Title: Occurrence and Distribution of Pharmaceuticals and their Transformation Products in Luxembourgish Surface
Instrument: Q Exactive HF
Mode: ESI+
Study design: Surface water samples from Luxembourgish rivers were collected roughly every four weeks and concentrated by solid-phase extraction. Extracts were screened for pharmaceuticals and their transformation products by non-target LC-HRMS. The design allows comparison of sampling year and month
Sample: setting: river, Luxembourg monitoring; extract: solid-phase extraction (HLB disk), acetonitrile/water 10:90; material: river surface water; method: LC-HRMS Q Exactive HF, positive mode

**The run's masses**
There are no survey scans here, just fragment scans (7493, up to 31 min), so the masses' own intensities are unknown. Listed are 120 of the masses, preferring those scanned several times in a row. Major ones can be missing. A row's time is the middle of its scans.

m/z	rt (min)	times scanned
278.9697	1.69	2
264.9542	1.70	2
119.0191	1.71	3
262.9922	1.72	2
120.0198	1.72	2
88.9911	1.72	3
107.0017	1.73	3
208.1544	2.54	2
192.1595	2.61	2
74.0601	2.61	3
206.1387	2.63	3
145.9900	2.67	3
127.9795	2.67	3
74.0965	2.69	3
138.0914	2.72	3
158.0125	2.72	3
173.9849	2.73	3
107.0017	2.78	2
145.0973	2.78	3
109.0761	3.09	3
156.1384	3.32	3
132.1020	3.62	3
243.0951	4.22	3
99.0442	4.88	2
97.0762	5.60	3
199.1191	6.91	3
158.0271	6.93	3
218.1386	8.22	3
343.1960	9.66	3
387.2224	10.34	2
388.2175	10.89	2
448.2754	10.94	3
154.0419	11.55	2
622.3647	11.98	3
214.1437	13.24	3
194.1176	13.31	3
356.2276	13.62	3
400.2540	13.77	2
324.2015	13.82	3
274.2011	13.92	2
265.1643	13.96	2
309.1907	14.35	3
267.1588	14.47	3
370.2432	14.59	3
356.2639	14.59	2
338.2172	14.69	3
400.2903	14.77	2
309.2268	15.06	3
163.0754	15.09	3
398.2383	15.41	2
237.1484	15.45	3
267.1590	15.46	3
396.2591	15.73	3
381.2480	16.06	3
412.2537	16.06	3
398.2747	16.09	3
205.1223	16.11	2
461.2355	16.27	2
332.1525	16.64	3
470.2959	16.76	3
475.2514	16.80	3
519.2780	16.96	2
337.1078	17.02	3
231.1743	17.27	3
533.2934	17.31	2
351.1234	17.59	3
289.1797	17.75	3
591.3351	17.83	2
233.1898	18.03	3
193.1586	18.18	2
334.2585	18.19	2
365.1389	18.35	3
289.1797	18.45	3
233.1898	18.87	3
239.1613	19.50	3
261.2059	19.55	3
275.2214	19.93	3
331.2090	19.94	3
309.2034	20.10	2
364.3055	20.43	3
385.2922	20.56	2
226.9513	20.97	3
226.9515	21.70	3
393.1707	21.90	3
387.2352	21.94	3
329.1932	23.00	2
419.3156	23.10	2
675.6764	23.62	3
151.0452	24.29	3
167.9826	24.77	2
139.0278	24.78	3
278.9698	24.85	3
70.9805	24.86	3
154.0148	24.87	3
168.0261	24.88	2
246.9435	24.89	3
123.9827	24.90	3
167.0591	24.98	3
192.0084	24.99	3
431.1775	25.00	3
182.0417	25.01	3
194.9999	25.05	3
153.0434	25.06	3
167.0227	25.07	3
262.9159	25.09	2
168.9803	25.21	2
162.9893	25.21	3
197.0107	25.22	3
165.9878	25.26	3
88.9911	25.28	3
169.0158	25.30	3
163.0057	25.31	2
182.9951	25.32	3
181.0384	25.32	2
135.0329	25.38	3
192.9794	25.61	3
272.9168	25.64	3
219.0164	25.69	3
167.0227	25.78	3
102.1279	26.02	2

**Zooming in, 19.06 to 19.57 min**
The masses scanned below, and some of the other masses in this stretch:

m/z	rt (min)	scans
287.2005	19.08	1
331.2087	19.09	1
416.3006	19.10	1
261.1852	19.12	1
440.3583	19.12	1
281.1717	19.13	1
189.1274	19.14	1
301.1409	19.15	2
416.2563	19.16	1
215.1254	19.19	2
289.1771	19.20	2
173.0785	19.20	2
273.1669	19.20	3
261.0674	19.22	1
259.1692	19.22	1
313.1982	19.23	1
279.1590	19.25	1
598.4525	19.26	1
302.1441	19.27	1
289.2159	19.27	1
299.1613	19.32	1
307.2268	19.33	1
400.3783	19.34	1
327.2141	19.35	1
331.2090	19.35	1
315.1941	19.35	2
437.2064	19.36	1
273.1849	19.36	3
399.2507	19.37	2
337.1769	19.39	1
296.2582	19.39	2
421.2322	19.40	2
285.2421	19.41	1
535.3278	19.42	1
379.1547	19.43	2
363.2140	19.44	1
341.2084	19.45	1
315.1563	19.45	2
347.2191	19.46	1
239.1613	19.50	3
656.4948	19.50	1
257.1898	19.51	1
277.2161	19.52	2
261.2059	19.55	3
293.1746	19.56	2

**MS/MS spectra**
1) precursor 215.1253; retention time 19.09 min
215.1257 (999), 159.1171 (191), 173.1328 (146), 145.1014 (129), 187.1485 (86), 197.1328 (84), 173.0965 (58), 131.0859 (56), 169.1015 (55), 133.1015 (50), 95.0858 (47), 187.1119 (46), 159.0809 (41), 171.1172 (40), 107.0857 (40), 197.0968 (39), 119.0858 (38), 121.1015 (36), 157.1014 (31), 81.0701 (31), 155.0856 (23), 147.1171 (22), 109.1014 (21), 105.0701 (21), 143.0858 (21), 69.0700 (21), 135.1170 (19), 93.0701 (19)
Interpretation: No confident match or formula.

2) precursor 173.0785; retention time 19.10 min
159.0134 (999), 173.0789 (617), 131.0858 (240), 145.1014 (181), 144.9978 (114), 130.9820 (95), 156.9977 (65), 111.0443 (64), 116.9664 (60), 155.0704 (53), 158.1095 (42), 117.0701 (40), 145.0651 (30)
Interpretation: Best ion formula, uncertain: C6H14NaO4+. Another ion of the same compound would help confirm this.

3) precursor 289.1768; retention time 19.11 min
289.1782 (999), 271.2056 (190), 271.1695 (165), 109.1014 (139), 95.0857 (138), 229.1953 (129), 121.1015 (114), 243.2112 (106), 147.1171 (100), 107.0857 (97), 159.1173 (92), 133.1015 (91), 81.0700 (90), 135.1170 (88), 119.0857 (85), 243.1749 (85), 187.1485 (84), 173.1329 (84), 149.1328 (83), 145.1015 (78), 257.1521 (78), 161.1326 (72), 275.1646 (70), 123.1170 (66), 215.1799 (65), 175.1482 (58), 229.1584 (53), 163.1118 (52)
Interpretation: Losses from the precursor: CH4O to 257.1521. Low-mass fragments fit 147.1171 C11H15+, 121.1015 C9H13+, 109.1014 C8H13+, 107.0857 C8H11+, 95.0857 C7H11+.

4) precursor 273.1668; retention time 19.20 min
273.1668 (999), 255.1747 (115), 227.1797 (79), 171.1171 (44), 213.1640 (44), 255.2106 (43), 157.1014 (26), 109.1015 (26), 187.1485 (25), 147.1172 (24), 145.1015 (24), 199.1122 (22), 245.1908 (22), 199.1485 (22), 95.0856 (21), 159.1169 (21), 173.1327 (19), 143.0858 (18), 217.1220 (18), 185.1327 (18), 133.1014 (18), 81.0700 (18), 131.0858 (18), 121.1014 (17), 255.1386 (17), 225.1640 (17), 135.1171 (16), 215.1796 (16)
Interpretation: Losses from the precursor: CH4S to 225.1640. Low-mass fragments fit 171.1171 C13H15+, 157.1014 C12H13+, 147.1172 C11H15+, 145.1015 C11H13+, 109.1015 C8H13+.

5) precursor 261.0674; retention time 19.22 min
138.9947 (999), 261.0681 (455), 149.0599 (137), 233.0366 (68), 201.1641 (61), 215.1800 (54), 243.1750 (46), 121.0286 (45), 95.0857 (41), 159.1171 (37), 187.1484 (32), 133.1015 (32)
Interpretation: Ion C15H14ClO2+, likely [M+H]+ of C15H13ClO2; structure open. Class: Benzene and substituted derivatives.

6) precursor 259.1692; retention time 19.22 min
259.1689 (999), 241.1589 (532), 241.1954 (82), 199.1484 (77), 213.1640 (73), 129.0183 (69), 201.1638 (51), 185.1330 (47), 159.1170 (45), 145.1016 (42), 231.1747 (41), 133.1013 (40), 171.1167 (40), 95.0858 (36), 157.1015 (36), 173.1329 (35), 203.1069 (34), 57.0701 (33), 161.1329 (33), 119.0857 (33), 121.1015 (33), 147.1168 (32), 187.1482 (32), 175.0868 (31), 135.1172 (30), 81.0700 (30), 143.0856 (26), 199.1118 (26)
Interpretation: Ion formula C17H23O2+; adduct and structure open.

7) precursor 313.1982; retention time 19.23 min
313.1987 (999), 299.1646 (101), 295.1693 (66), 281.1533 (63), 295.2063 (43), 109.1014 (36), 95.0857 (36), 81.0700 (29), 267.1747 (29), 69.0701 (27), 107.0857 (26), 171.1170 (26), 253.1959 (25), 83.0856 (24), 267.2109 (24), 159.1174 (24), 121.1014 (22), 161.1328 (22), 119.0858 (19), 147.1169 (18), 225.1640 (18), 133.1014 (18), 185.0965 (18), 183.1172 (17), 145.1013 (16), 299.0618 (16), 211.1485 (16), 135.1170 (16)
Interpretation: Low-mass fragments fit 109.1014 C8H13+, 107.0857 C8H11+, 95.0857 C7H11+, 81.0700 C6H9+, 69.0701 C5H9+.

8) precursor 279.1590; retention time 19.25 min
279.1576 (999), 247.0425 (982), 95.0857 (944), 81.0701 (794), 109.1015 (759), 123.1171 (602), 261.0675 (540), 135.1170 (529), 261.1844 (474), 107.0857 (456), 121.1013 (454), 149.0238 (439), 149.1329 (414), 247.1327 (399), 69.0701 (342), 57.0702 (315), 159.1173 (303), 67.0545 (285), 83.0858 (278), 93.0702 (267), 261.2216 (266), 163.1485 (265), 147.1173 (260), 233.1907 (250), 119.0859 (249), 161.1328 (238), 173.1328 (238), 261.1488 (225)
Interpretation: Ion C16H23O4+, likely [M+H]+ of C16H22O4; structure open.
Chance of each structure for C16H22O4 [M+H]+: Dibutyl phthalate, CCCCOC(=O)c1ccccc1C(=O)OCCCC (0.14) | other (0.86)

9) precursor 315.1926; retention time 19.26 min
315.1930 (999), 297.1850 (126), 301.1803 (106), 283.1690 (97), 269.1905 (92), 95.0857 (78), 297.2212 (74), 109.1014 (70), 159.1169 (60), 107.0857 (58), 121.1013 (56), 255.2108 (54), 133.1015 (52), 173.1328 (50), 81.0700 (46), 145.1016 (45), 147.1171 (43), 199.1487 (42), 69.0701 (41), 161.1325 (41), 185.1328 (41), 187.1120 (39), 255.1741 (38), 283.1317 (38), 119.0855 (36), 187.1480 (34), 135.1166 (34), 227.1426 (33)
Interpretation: Best ion formula, uncertain: C18H28NaO3+. Another ion of the same compound would help confirm this.

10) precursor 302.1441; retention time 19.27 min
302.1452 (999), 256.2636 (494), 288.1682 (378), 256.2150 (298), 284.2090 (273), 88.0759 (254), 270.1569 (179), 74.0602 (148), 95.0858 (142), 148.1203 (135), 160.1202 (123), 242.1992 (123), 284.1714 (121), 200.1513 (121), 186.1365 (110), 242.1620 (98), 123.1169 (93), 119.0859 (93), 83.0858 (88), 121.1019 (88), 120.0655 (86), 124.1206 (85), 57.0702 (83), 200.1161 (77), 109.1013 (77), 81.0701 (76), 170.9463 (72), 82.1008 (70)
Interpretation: Best ion formula, uncertain: C16H22NaO4+. The selected precursor is its M+1 isotope peak.

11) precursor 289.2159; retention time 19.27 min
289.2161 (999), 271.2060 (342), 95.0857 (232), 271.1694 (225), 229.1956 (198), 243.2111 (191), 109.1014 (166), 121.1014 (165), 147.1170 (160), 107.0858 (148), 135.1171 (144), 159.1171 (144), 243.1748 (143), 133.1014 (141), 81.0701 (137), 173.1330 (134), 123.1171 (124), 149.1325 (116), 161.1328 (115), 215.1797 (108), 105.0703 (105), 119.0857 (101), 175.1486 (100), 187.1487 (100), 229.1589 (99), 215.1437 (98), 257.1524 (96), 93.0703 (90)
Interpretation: Ion formula C19H29O2+; adduct and structure open.

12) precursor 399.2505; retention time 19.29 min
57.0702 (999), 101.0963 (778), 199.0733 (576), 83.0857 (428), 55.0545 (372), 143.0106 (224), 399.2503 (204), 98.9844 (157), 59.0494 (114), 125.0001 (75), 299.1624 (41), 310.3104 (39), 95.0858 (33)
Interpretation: [M+H]+, C18H39O7P, CCCCOCCOP(=O)(OCCOCCCC)OCCOCCCC, Tri(butoxyethyl)phosphate [level 2] Stereochemistry is not determined. (Organic acids and derivatives > Organic phosphoric acids and derivatives)

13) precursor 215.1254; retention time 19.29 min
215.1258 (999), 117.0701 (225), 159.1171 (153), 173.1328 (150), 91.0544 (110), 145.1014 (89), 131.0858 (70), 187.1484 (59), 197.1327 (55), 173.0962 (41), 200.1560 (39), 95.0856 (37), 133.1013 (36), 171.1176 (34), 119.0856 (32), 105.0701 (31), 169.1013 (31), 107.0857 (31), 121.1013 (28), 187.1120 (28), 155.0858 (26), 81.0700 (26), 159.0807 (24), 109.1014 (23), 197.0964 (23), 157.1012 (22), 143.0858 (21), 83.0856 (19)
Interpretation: No annotation.

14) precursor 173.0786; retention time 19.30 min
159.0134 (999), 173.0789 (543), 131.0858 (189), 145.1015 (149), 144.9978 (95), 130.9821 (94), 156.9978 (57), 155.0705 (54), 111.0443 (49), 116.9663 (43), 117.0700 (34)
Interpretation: Best ion formula, uncertain: C6H14NaO4+. Another ion of the same compound would help confirm this.

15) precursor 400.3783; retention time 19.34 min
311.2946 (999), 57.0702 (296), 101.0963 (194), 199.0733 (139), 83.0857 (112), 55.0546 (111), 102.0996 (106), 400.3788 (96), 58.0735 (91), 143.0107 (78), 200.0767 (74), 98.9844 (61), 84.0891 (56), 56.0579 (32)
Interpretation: [M]+ of C24H50NO3; a weak lead is 2-hydroxyethyl-dimethyl-(2-octadecanoyloxyethyl)azanium, CCCCCCCCCCCCCCCCCC(=O)OCC[N+](C)(C)CCO or something close to it.

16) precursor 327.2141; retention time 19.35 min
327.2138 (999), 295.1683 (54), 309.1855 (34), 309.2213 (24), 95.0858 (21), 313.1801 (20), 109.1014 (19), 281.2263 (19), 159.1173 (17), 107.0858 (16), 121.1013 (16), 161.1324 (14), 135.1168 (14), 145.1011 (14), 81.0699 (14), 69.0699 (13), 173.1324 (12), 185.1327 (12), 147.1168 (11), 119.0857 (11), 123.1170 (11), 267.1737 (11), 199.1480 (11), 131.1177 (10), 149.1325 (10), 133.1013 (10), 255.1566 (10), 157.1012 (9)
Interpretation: Low-mass fragments fit 159.1173 C12H15+, 121.1013 C9H13+, 109.1014 C8H13+, 107.0858 C8H11+, 95.0858 C7H11+.

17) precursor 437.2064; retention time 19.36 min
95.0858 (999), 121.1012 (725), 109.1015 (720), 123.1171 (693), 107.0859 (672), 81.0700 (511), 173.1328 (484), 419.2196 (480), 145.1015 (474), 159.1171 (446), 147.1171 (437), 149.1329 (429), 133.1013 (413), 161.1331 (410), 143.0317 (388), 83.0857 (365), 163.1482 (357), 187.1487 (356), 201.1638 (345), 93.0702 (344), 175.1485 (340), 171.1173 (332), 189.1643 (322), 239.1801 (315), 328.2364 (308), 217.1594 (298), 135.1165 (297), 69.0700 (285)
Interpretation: Appears at about the same time as scan 12, and together they fit one molecule, C18H39O7P, as [M+H]+ there and [M+K]+ here. Without that clue: Tentative formulas, best first: C25H29N2O5+ 0.18. Low-mass fragments fit 123.1171 C9H15+, 121.1012 C9H13+, 109.1015 C8H13+, 107.0859 C8H11+, 95.0858 C7H11+.

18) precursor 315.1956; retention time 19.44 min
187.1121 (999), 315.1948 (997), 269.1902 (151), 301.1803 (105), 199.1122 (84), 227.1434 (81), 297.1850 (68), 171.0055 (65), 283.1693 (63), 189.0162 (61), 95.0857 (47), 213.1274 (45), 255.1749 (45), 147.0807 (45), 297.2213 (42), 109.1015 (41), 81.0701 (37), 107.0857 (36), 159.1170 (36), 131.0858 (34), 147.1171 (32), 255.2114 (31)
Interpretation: Level 3: C20H26O3 | [M+H]+ | 1,4a-dimethyl-9-oxo-7-propan-2-yl-3,4,10,10a-tetrahydro-2H-phenanthrene-1-carboxylic acid or isomer | CC(C)c1ccc2c(c1)C(=O)CC1C(C)(C(=O)O)CCCC21C. Compound class: Lipids and lipid-like molecules / Prenol lipids.

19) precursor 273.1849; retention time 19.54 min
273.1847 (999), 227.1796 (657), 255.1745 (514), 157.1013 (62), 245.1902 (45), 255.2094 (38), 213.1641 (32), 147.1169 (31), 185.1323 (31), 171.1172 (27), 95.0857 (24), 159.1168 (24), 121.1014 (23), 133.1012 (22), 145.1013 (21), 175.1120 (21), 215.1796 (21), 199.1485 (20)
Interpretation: Ion formula C18H25O2+; adduct and structure open.

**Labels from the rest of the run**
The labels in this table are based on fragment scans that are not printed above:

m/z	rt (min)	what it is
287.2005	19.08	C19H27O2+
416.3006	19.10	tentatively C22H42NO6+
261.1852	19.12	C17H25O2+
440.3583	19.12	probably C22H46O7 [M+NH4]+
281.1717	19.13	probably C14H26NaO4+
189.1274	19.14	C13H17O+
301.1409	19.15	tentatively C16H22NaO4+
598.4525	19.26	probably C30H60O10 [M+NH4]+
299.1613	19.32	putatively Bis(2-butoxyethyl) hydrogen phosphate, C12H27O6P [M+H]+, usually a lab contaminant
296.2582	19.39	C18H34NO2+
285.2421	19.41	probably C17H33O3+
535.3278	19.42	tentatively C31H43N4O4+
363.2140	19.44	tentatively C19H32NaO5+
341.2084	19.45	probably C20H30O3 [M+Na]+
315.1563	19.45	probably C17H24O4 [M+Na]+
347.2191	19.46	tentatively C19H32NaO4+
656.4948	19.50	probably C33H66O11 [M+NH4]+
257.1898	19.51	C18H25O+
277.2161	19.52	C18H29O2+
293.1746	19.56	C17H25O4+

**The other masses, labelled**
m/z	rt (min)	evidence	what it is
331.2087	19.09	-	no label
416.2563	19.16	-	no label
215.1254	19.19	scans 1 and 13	no label
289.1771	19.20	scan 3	no label
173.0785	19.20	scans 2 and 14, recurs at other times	tentatively C6H14NaO4+ (perhaps background, or a peak's tail)
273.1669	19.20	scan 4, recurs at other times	no label (perhaps background, or a peak's tail)
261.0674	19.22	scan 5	probably C15H13ClO2 [M+H]+
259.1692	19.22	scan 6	C17H23O2+
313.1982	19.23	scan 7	no label
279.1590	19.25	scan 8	probably C16H22O4 [M+H]+
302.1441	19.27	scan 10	perhaps an isotope peak of C16H22NaO4+
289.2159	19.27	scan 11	C19H29O2+
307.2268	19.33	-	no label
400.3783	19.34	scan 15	tentatively 2-hydroxyethyl-dimethyl-(2-octadecanoyloxyethyl)azanium or an isomer, C24H50NO3 [M]+, usually a lab contaminant
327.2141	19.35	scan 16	no label
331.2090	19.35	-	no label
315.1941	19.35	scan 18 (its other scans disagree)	tentatively 1,4a-dimethyl-9-oxo-7-propan-2-yl-3,4,10,10a-tetrahydro-2H-phenanthrene-1-carboxylic acid or an isomer, C20H26O3 [M+H]+
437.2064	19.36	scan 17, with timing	probably [M+K]+ of the molecule that gives 399.2507 (putatively Tri(butoxyethyl)phosphate), usually a lab contaminant
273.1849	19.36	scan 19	C18H25O2+
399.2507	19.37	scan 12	putatively Tri(butoxyethyl)phosphate, C18H39O7P [M+H]+, usually a lab contaminant
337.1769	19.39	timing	probably [M+Na]+ of the molecule that gives 315.1941 (C20H26O3)
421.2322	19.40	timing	probably [M+Na]+ of the molecule that gives 399.2507 (putatively Tri(butoxyethyl)phosphate), usually a lab contaminant
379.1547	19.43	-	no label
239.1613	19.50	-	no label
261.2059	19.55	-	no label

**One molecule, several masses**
- At 19.35 min, 2 masses probably come from one molecule, tentatively 1,4a-dimethyl-9-oxo-7-propan-2-yl-3,4,10,10a-tetrahydro-2H-phenanthrene-1-carboxylic acid or an isomer (C20H26O3): 315.1941 [M+H]+ and 337.1769 [M+Na]+.
- At 19.37 min, 3 masses probably come from one molecule, putatively Tri(butoxyethyl)phosphate (C18H39O7P), usually a lab contaminant: 399.2507 [M+H]+, 421.2322 [M+Na]+ and 437.2064 [M+K]+.